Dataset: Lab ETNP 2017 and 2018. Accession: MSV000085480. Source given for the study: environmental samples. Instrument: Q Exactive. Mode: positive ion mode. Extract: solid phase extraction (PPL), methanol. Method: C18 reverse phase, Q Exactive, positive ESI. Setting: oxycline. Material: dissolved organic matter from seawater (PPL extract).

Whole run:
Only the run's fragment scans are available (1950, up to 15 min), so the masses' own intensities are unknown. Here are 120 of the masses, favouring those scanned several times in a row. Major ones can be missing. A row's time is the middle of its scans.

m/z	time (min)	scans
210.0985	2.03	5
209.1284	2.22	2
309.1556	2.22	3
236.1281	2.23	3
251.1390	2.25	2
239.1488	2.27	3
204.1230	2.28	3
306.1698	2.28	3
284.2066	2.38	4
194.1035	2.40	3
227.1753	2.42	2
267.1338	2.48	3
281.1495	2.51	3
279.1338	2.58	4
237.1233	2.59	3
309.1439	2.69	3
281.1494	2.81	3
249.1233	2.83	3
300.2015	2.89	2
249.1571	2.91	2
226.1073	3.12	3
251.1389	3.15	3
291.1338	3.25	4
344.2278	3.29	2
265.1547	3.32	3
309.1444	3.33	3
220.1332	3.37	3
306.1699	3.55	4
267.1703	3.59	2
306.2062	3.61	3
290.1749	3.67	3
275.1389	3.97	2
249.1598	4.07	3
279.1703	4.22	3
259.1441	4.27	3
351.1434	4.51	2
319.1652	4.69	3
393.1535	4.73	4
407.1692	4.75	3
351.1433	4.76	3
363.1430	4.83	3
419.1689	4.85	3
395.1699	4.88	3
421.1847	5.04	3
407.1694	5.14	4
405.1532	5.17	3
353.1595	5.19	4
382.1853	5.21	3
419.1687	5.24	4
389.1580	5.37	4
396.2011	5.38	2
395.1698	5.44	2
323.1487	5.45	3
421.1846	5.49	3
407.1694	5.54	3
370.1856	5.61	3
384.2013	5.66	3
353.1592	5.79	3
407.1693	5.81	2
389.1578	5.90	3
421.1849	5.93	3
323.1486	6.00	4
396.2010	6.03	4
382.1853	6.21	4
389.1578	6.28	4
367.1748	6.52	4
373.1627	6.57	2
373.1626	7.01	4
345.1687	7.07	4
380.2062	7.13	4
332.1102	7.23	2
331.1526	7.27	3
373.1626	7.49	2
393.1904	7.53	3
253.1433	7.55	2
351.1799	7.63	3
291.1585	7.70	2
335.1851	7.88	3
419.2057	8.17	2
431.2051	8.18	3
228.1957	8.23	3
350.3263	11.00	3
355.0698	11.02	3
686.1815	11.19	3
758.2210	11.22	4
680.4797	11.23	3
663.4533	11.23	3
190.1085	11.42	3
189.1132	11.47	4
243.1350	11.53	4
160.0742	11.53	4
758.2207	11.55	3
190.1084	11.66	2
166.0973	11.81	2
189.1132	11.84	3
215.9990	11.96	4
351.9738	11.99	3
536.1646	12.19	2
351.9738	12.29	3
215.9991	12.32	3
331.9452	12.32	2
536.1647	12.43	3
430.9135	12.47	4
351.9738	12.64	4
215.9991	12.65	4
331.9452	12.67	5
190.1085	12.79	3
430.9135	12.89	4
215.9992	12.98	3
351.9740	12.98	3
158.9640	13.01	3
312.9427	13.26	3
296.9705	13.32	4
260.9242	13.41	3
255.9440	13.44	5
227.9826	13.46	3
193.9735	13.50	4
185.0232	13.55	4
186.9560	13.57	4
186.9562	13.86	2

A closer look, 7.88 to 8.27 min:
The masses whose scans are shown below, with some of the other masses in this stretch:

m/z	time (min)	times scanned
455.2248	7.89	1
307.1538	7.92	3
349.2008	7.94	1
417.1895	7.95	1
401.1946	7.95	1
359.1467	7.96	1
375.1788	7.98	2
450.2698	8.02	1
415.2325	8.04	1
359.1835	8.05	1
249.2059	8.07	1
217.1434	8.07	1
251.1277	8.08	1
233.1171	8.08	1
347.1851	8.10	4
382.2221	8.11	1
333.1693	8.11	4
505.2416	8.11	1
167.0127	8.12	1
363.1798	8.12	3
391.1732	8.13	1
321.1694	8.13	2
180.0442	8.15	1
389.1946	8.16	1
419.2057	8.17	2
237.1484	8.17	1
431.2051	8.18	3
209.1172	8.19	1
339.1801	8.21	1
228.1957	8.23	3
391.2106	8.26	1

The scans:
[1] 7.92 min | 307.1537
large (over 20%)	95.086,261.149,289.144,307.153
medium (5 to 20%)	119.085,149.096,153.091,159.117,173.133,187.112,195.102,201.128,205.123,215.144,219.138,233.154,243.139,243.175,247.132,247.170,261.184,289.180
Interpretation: [M+H]+ of C17H22O5; best candidate, uncertain: Tenulin, CC1CC2OC(=O)C3(C)C2C(OC3(C)O)C2(C)C(=O)C=CC12. Estimated probability 0.54.
Peaks:
95.086: C7H11+
119.085: C9H11+
149.096: C10H13O+
153.091: C9H13O2+
159.117: C12H15+
173.133: C13H17+
187.112: C13H15O+
195.102: C11H15O3+
201.128: C14H17O+
205.123: C13H17O2+
215.144: C15H19O+ (loss of C2H4O4)
219.138: C14H19O2+ (loss of C3H4O3)
233.154: C15H21O2+ (loss of C2H2O3)
243.139: C16H19O2+ (loss of CH2O2 + H2O)
261.149: C16H21O3+ (loss of CH2O2)
289.144: C17H21O4+ (loss of H2O)
307.153: precursor
Ranked candidates for C17H22O5 [M+H]+:
0.54 Tenulin, CC1CC2OC(=O)C3(C)C2C(OC3(C)O)C2(C)C(=O)C=CC12
0.46 none of these

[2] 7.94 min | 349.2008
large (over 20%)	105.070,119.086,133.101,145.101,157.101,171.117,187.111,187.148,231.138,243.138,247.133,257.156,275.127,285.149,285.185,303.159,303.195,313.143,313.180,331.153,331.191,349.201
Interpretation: Likely formula C20H28O5 ([M+H]+, ion C20H29O5+). Estimated probability 0.85.
Peaks:
105.070: C8H9+
119.086: C9H11+
133.101: C10H13+
145.101: C11H13+
157.101: C12H13+
171.117: C13H15+
187.111: C13H15O+
187.148: C14H19+
231.138: C15H19O2+
243.138: C16H19O2+
247.133: C15H19O3+
275.127: C16H19O4+ (loss of C4H10O)
285.149: C18H21O3+
285.185: C19H25O2+ (loss of CH2O2 + H2O)
303.159: C18H23O4+ (loss of C2H6O)
303.195: C19H27O3+ (loss of CH2O2)
313.180: C20H25O3+ (loss of 2 H2O)
331.191: C20H27O4+ (loss of H2O)
349.201: precursor

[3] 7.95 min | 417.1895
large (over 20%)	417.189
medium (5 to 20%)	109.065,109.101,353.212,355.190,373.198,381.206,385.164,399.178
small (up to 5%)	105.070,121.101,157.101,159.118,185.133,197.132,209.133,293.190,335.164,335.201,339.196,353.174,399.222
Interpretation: Composition C23H29O7+; not identified further. This scan alone may not settle the call. Estimated probability 0.94.
Peaks:
105.070: C8H9+
109.065: C7H9O+
109.101: C8H13+
121.101: C9H13+
157.101: C12H13+
159.118: C12H15+
185.133: C14H17+
197.132: C15H17+
209.133: C16H17+
293.190: C21H25O+
335.164: C22H23O3+
339.196: C22H27O3+ (loss of CH2O4)
353.174: C22H25O4+ (loss of CH2O2 + H2O)
355.190: C22H27O4+ (loss of CH2O3)
385.164: C22H25O6+ (loss of CH4O)
417.189: precursor

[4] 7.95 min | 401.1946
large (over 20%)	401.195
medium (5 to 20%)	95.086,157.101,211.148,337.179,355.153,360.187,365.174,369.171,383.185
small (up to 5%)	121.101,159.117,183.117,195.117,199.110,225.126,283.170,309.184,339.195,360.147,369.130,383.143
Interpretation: Likely formula C23H28O6 ([M+H]+, ion C23H29O6+). This scan alone may not settle the call. Estimated probability 0.72.
Peaks:
95.086: C7H11+
121.101: C9H13+
157.101: C12H13+
159.117: C12H15+
183.117: C14H15+
195.117: C15H15+
211.148: C16H19+
309.184: C21H25O2+ (loss of C2H4O4)
337.179: C22H25O3+ (loss of CH2O2 + H2O)
339.195: C22H27O3+ (loss of CH2O3)
365.174: C23H25O4+ (loss of 2 H2O)
383.185: C23H27O5+ (loss of H2O)
401.195: precursor
Ranked candidates for C23H28O6 [M+H]+:
0.19 CC12CCC(=O)C=C1CC(C(=O)O)C1C3CCC4(CCC(=O)O4)C3(C)CC3OC312
0.11 CC12CC3OC34C(C3CC5(CC(=O)CCC54C)OC3=O)C1CCC21CCC(=O)O1
0.05 CC12CCC(=O)C=C1CC(C(=O)O)C1C2C(=O)CC2(C)C1CCC21CCC(=O)O1
0.03 CC12CCC(=O)C=C1C(O)C1C(=O)OC23CCC2(C)C(CCC24CCC(=O)O4)C13
0.62 none of these

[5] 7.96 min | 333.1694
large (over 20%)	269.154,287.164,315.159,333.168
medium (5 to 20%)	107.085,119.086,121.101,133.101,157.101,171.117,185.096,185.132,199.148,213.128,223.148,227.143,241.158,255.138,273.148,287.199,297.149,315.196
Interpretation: Composition C19H25O5+; not identified further. Estimated probability 1.00.
Peaks:
107.085: C8H11+
119.086: C9H11+
121.101: C9H13+
133.101: C10H13+
157.101: C12H13+
171.117: C13H15+
185.096: C13H13O+
185.132: C14H17+
199.148: C15H19+
213.128: C15H17O+
223.148: C17H19+
227.143: C16H19O+
241.158: C17H21O+ (loss of C2H4O4)
255.138: C17H19O2+ (loss of C2H6O3)
269.154: C18H21O2+ (loss of CH2O2 + H2O)
273.148: C17H21O3+ (loss of C2H4O2)
287.164: C18H23O3+ (loss of CH2O2)
297.149: C19H21O3+ (loss of 2 H2O)
315.159: C19H23O4+ (loss of H2O)
333.168: precursor

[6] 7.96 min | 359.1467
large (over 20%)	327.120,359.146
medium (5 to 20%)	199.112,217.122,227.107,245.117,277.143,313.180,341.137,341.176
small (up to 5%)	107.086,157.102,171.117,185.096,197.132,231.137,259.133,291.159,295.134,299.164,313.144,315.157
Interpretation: Ion formula probably C18H24NaO6+. Estimated probability 0.56.
Peaks:
107.086: C8H11+
157.102: C12H13+
171.117: C13H15+
185.096: C13H13O+
197.132: C15H17+
199.112: C14H15O+
217.122: C14H17O2+
227.107: C15H15O2+
231.137: C15H19O2+
245.117: C15H17O3+
259.133: C16H19O3+
277.143: C16H21O4+ (loss of C2H3NaO2)
291.159: C17H23O4+ (loss of CHNaO2)
315.157: C17H24NaO4+ (loss of CO2)
327.120: C17H20NaO5+ (loss of CH4O)
341.137: C18H22NaO5+ (loss of H2O)
359.146: precursor

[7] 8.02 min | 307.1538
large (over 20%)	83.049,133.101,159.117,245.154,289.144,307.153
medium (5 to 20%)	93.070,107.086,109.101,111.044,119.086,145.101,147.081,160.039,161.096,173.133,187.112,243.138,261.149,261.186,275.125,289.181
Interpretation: Likely formula C17H22O5 ([M+H]+, ion C17H23O5+). Estimated probability 0.77.
Peaks:
83.049: C5H7O+
93.070: C7H9+
107.086: C8H11+
109.101: C8H13+
111.044: C6H7O2+
119.086: C9H11+
133.101: C10H13+
145.101: C11H13+
147.081: C10H11O+
159.117: C12H15+
161.096: C11H13O+
173.133: C13H17+
187.112: C13H15O+
243.138: C16H19O2+ (loss of CH2O2 + H2O)
245.154: C16H21O2+ (loss of CH2O3)
261.149: C16H21O3+ (loss of CH2O2)
289.144: C17H21O4+ (loss of H2O)
307.153: precursor
Ranked candidates for C17H22O5 [M+H]+:
0.28 Tenulin, CC1CC2OC(=O)C3(C)C2C(OC3(C)O)C2(C)C(=O)C=CC12
0.72 none of these

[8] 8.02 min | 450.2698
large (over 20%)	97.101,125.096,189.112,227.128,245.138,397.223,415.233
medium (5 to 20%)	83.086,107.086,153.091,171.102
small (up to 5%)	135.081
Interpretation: Ion formula probably C21H40NO9+.
Peaks:
83.086: C6H11+
97.101: C7H13+
107.086: C8H11+
125.096: C8H13O+
135.081: C9H11O+
153.091: C9H13O2+
171.102: C9H15O3+
189.112: C9H17O4+
227.128: C12H19O4+
245.138: C12H21O5+
397.223: C21H33O7+ (loss of 2 H2O + NH3)
415.233: C21H35O8+ (loss of H2O + NH3)

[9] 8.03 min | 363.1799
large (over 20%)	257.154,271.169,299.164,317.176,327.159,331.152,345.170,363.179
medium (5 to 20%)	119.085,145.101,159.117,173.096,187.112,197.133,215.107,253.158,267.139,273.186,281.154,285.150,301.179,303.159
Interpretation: Likely formula C20H26O6 ([M+H]+, ion C20H27O6+). Estimated probability 0.83.
Peaks:
119.085: C9H11+
145.101: C11H13+
159.117: C12H15+
173.096: C12H13O+
187.112: C13H15O+
197.133: C15H17+
215.107: C14H15O2+
257.154: C17H21O2+
267.139: C18H19O2+
271.169: C18H23O2+ (loss of C2H4O4)
273.186: C18H25O2+ (loss of C2H2O4)
281.154: C19H21O2+
299.164: C19H23O3+ (loss of CH2O2 + H2O)
301.179: C19H25O3+ (loss of CH2O3)
303.159: C18H23O4+ (loss of C2H4O2)
317.176: C19H25O4+ (loss of CH2O2)
327.159: C20H23O4+ (loss of 2 H2O)
345.170: C20H25O5+ (loss of H2O)
363.179: precursor

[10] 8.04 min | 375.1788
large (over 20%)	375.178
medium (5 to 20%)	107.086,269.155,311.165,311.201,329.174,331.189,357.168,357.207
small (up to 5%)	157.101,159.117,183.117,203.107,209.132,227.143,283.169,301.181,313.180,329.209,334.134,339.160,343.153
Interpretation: Composition C21H27O6+; not identified further. This scan alone may not settle the call. Estimated probability 0.97.
Peaks:
107.086: C8H11+
157.101: C12H13+
159.117: C12H15+
183.117: C14H15+
203.107: C13H15O2+
209.132: C16H17+
227.143: C16H19O+
283.169: C19H23O2+ (loss of C2H4O4)
301.181: C19H25O3+ (loss of C2H2O3)
311.165: C20H23O3+ (loss of CH2O2 + H2O)
313.180: C20H25O3+ (loss of CH2O3)
329.174: C20H25O4+ (loss of CH2O2)
339.160: C21H23O4+ (loss of 2 H2O)
343.153: C20H23O5+ (loss of CH4O)
375.178: precursor

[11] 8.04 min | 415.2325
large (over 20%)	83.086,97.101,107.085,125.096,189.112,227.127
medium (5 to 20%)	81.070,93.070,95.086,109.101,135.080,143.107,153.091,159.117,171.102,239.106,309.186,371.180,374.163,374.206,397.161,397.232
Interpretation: Composition C21H35O8+; not identified further. Estimated probability 0.94.
Peaks:
81.070: C6H9+
83.086: C6H11+
93.070: C7H9+
95.086: C7H11+
97.101: C7H13+
107.085: C8H11+
109.101: C8H13+
125.096: C8H13O+
135.080: C9H11O+
143.107: C8H15O2+
153.091: C9H13O2+
159.117: C12H15+
171.102: C9H15O3+
189.112: C9H17O4+
227.127: C12H19O4+

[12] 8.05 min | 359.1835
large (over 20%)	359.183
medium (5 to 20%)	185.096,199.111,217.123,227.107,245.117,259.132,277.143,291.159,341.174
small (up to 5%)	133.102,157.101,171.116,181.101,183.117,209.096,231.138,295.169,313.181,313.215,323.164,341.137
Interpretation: Composition C21H27O5+; not identified further. Estimated probability 0.95.
Peaks:
133.102: C10H13+
157.101: C12H13+
171.116: C13H15+
181.101: C14H13+
183.117: C14H15+
185.096: C13H13O+
199.111: C14H15O+
209.096: C15H13O+
217.123: C14H17O2+
227.107: C15H15O2+
231.138: C15H19O2+
245.117: C15H17O3+
259.132: C16H19O3+
277.143: C16H21O4+ (loss of C5H6O)
291.159: C17H23O4+ (loss of C4H4O)
295.169: C20H23O2+ (loss of CH2O2 + H2O)
313.181: C20H25O3+ (loss of CH2O2)
323.164: C21H23O3+ (loss of 2 H2O)
341.174: C21H25O4+ (loss of H2O)
359.183: precursor

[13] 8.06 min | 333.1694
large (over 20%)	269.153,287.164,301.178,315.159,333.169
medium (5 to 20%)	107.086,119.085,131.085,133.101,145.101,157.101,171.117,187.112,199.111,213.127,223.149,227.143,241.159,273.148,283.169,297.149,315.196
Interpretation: Composition C19H25O5+; not identified further. Estimated probability 1.00.
Peaks:
107.086: C8H11+
119.085: C9H11+
131.085: C10H11+
133.101: C10H13+
145.101: C11H13+
157.101: C12H13+
171.117: C13H15+
187.112: C13H15O+
199.111: C14H15O+
213.127: C15H17O+
223.149: C17H19+
227.143: C16H19O+
241.159: C17H21O+ (loss of C2H4O4)
269.153: C18H21O2+ (loss of CH2O2 + H2O)
273.148: C17H21O3+ (loss of C2H4O2)
287.164: C18H23O3+ (loss of CH2O2)
297.149: C19H21O3+ (loss of 2 H2O)
315.159: C19H23O4+ (loss of H2O)
333.169: precursor

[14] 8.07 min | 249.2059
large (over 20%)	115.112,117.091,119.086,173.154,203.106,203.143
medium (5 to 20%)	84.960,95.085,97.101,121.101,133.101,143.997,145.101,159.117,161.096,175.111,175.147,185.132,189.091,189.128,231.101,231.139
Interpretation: Likely formula C13H28O4 ([M+H]+, ion C13H29O4+). Estimated probability 0.97. Class: Organooxygen compounds.
Peaks:
95.085: C7H11+
97.101: C7H13+
115.112: C7H15O+
117.091: C6H13O2+
119.086: C9H11+
121.101: C9H13+
133.101: C10H13+
173.154: C10H21O2+ (loss of C3H8O2)

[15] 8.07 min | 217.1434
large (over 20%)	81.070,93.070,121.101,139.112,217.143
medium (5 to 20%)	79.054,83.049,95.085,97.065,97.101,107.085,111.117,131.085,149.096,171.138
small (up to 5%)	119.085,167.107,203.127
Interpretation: Neutral formula C11H20O4 ([M+H]+); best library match 10-Methoxy-10-oxodecanoic acid, SMILES O=C(CCCCCCCCC(=O)O)OC. Shorthand FA 10:1;O2 methyl ester. Compound class: Organic acids and derivatives > Hydroxy acids and derivatives.
Peaks:
79.054: C6H7+
81.070: C6H9+
83.049: C5H7O+
93.070: C7H9+
95.085: C7H11+
97.065: C6H9O+
97.101: C7H13+
107.085: C8H11+
111.117: C8H15+
119.085: C9H11+
121.101: C9H13+
131.085: C10H11+
139.112: C9H15O+ (loss of C2H6O3)
149.096: C10H13O+
167.107: C10H15O2+
171.138: C10H19O2+ (loss of CH2O2)
203.127: C10H19O4+ (loss of CH2)
217.143: precursor

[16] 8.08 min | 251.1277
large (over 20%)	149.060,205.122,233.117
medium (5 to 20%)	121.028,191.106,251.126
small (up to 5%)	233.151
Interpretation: Likely formula C14H18O4 ([M+H]+, ion C14H19O4+). Estimated probability 0.99. Class: Organooxygen compounds.
Peaks:
121.028: C7H5O2+
149.060: C9H9O2+
191.106: C12H15O2+ (loss of C2H4O2)
205.122: C13H17O2+ (loss of CH2O2)
233.117: C14H17O3+ (loss of H2O)
251.126: precursor
Ranked candidates for C14H18O4 [M+H]+:
0.22 5-(4-ethoxyphenyl)-3-methyl-5-oxopentanoic acid, CCOc1ccc(C(=O)CC(C)CC(=O)O)cc1
0.17 6-(4-ethoxyphenyl)-6-oxohexanoic acid, CCOc1ccc(C(=O)CCCCC(=O)O)cc1
0.61 none of these

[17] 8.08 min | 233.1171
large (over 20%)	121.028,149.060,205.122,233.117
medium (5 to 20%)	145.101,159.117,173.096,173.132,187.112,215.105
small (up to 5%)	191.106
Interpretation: Comes out with scan 16, and the two masses fit one molecule, C14H18O4, as [M+H]+ there and [M+H-H2O]+ here. The ion is then C14H17O3+.
Peaks:
121.028: C7H5O2+
145.101: C11H13+ (loss of C3H4O3)
149.060: C9H9O2+ (loss of C5H8O)
159.117: C12H15+ (loss of C2H2O3)
173.096: C12H13O+ (loss of C2H4O2)
187.112: C13H15O+ (loss of CH2O2)
191.106: C12H15O2+ (loss of C2H2O)
205.122: C13H17O2+ (loss of CO)
233.117: precursor

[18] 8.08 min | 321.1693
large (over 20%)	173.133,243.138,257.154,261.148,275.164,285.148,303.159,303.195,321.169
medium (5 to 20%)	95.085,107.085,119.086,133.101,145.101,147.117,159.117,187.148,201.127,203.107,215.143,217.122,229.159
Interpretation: Likely formula C18H24O5 ([M+H]+, ion C18H25O5+). Estimated probability 0.87.
Peaks:
95.085: C7H11+
107.085: C8H11+
119.086: C9H11+
133.101: C10H13+
145.101: C11H13+
147.117: C11H15+
159.117: C12H15+
173.133: C13H17+
187.148: C14H19+
201.127: C14H17O+
203.107: C13H15O2+
215.143: C15H19O+
217.122: C14H17O2+
229.159: C16H21O+ (loss of C2H4O4)
243.138: C16H19O2+ (loss of C2H6O3)
257.154: C17H21O2+ (loss of CH2O2 + H2O)
261.148: C16H21O3+ (loss of C2H4O2)
275.164: C17H23O3+ (loss of CH2O2)
285.148: C18H21O3+ (loss of 2 H2O)
303.159: C18H23O4+ (loss of H2O)
321.169: precursor

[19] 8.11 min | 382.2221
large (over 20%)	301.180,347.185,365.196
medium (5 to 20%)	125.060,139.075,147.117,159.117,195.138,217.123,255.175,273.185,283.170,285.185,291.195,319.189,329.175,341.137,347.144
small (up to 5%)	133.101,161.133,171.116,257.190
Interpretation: Likely formula C20H28O6 ([M+NH4]+, ion C20H32NO6+). Estimated probability 0.97.
Peaks:
125.060: C7H9O2+
133.101: C10H13+
139.075: C8H11O2+
147.117: C11H15+
159.117: C12H15+
161.133: C12H17+
171.116: C13H15+
195.138: C12H19O2+
217.123: C14H17O2+
255.175: C18H23O+
257.190: C18H25O+
273.185: C18H25O2+
283.170: C19H23O2+
285.185: C19H25O2+
291.195: C18H27O3+ (loss of C2H5NO3)
301.180: C19H25O3+
329.175: C20H25O4+ (loss of 2 H2O + NH3)
347.185: C20H27O5+ (loss of H2O + NH3)
365.196: C20H29O6+ (loss of NH3)

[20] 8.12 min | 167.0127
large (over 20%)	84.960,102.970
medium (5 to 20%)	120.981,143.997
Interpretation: Reads as inorganic or metal-containing ion. Estimated probability 0.80.

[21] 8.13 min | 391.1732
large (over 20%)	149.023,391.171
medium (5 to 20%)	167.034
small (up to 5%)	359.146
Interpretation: Ion formula probably C21H27O7+. This scan alone may not settle the call. Estimated probability 0.60.
Peaks:
149.023: C8H5O3+
167.034: C8H7O4+
391.171: precursor
Ranked candidates for C21H26O7 [M+H]+:
0.13 Salvinorin B, COC(=O)C1CC(O)C(=O)C2C1(C)CCC1C(=O)OC(c3ccoc3)CC12C
0.06 C=C1CC23CC1(O)CCC2C12C=COC(O1)C(C)(C(=O)OC)C2C3C(=O)OC
0.03 CCOC(=O)C1CC(O)CC2C1C1CC3(OC(c4ccoc4)CC23C)C(=O)O1
0.78 none of these

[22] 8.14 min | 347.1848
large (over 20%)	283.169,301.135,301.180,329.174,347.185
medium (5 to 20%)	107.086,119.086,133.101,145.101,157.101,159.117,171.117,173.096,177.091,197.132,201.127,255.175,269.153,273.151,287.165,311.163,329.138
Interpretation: Composition C20H27O5+; not identified further. Estimated probability 0.99.
Peaks:
107.086: C8H11+
119.086: C9H11+
133.101: C10H13+
145.101: C11H13+
157.101: C12H13+
159.117: C12H15+
171.117: C13H15+
173.096: C12H13O+
177.091: C11H13O2+
197.132: C15H17+
201.127: C14H17O+
255.175: C18H23O+ (loss of C2H4O4)
269.153: C18H21O2+ (loss of C2H6O3)
283.169: C19H23O2+ (loss of CH2O2 + H2O)
287.165: C18H23O3+ (loss of C2H4O2)
301.180: C19H25O3+ (loss of CH2O2)
311.163: C20H23O3+ (loss of 2 H2O)
329.174: C20H25O4+ (loss of H2O)
347.185: precursor

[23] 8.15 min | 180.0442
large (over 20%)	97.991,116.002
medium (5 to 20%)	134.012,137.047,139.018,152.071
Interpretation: Likely calcium adduct ion: CaC6H10N3O+. Estimated probability 0.79.

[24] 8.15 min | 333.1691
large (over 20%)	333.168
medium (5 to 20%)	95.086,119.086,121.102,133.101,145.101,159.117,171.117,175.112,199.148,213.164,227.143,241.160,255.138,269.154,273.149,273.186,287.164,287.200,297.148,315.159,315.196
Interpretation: Composition C19H25O5+; not identified further. Estimated probability 1.00.
Peaks:
95.086: C7H11+
119.086: C9H11+
121.102: C9H13+
133.101: C10H13+
145.101: C11H13+
159.117: C12H15+
171.117: C13H15+
175.112: C12H15O+
199.148: C15H19+
213.164: C16H21+
227.143: C16H19O+
255.138: C17H19O2+ (loss of C2H6O3)
269.154: C18H21O2+ (loss of CH2O2 + H2O)
273.149: C17H21O3+ (loss of C2H4O2)
287.164: C18H23O3+ (loss of CH2O2)
297.148: C19H21O3+ (loss of 2 H2O)
315.159: C19H23O4+ (loss of H2O)
333.168: precursor

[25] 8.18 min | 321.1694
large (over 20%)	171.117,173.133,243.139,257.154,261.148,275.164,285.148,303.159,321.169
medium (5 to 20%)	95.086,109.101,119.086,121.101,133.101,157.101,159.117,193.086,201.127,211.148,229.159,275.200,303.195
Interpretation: Composition C18H25O5+; not identified further. Estimated probability 1.00.
Peaks:
95.086: C7H11+
109.101: C8H13+
119.086: C9H11+
121.101: C9H13+
133.101: C10H13+
157.101: C12H13+
159.117: C12H15+
171.117: C13H15+
173.133: C13H17+
193.086: C11H13O3+
201.127: C14H17O+
211.148: C16H19+
229.159: C16H21O+ (loss of C2H4O4)
243.139: C16H19O2+ (loss of C2H6O3)
257.154: C17H21O2+ (loss of CH2O2 + H2O)
261.148: C16H21O3+ (loss of C2H4O2)
275.164: C17H23O3+ (loss of CH2O2)
285.148: C18H21O3+ (loss of 2 H2O)
303.159: C18H23O4+ (loss of H2O)
321.169: precursor

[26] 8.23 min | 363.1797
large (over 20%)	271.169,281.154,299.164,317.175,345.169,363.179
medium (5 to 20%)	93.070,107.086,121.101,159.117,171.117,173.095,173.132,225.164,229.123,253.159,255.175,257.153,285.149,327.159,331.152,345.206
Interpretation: Likely formula C20H26O6 ([M+H]+, ion C20H27O6+). Estimated probability 0.90.
Peaks:
93.070: C7H9+
107.086: C8H11+
121.101: C9H13+
159.117: C12H15+
171.117: C13H15+
173.095: C12H13O+
173.132: C13H17+
225.164: C17H21+
229.123: C15H17O2+
253.159: C18H21O+
255.175: C18H23O+
257.153: C17H21O2+
271.169: C18H23O2+ (loss of C2H4O4)
281.154: C19H21O2+
285.149: C18H21O3+ (loss of C2H6O3)
299.164: C19H23O3+ (loss of CH2O2 + H2O)
317.175: C19H25O4+ (loss of CH2O2)
327.159: C20H23O4+ (loss of 2 H2O)
345.169: C20H25O5+ (loss of H2O)
363.179: precursor

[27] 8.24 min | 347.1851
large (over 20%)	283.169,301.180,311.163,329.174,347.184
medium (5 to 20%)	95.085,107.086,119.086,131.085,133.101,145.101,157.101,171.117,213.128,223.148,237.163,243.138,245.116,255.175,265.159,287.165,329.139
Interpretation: Composition C20H27O5+; not identified further. Estimated probability 0.99.
Peaks:
95.085: C7H11+
107.086: C8H11+
119.086: C9H11+
131.085: C10H11+
133.101: C10H13+
145.101: C11H13+
157.101: C12H13+
171.117: C13H15+
213.128: C15H17O+
223.148: C17H19+
237.163: C18H21+
243.138: C16H19O2+
255.175: C18H23O+ (loss of C2H4O4)
265.159: C19H21O+
283.169: C19H23O2+ (loss of CH2O2 + H2O)
287.165: C18H23O3+ (loss of C2H4O2)
301.180: C19H25O3+ (loss of CH2O2)
311.163: C20H23O3+ (loss of 2 H2O)
329.174: C20H25O4+ (loss of H2O)
347.184: precursor

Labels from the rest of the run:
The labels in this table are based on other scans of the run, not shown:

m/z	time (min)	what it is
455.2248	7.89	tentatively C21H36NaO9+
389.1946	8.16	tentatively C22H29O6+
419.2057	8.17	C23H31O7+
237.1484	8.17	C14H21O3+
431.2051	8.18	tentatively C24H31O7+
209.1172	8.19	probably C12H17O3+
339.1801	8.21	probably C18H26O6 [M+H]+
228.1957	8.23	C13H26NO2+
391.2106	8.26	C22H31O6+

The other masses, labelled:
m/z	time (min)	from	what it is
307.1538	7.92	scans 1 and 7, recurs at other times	tentatively Tenulin, C17H22O5 [M+H]+ (perhaps background, or a peak's tail)
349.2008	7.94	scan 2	probably C20H28O5 [M+H]+
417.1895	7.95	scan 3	probably C23H29O7+
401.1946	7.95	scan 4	probably C23H28O6 [M+H]+
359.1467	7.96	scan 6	tentatively C18H24NaO6+
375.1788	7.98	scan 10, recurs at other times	probably C21H27O6+ (perhaps background, or a peak's tail)
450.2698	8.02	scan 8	tentatively C21H40NO9+
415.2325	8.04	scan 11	C21H35O8+
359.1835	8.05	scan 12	C21H27O5+
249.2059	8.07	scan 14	probably C13H28O4 [M+H]+
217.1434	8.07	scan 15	putatively 10-Methoxy-10-oxodecanoic acid, C11H20O4 [M+H]+, usually a lab contaminant
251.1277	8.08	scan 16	probably C14H18O4 [M+H]+
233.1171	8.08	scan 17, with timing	probably [M+H-H2O]+ of the molecule that gives 251.1277 (C14H18O4)
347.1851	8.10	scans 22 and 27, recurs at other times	C20H27O5+ (perhaps background, or a peak's tail)
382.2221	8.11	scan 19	probably C20H28O6 [M+NH4]+
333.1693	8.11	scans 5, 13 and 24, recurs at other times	C19H25O5+ (perhaps background, or a peak's tail)
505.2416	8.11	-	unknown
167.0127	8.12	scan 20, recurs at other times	probably an inorganic or metal-containing ion (perhaps background, or a peak's tail)
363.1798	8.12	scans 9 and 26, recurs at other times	probably C20H26O6 [M+H]+ (perhaps background, or a peak's tail)
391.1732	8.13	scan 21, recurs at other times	tentatively C21H27O7+ (perhaps background, or a peak's tail)
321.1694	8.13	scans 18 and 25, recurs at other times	probably C18H24O5 [M+H]+ (perhaps background, or a peak's tail)
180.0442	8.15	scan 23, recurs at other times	probably a calcium adduct ion (perhaps background, or a peak's tail)

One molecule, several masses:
- At 8.08 min, 2 masses probably come from one molecule, C14H18O4: 251.1277 [M+H]+ and 233.1171 [M+H-H2O]+.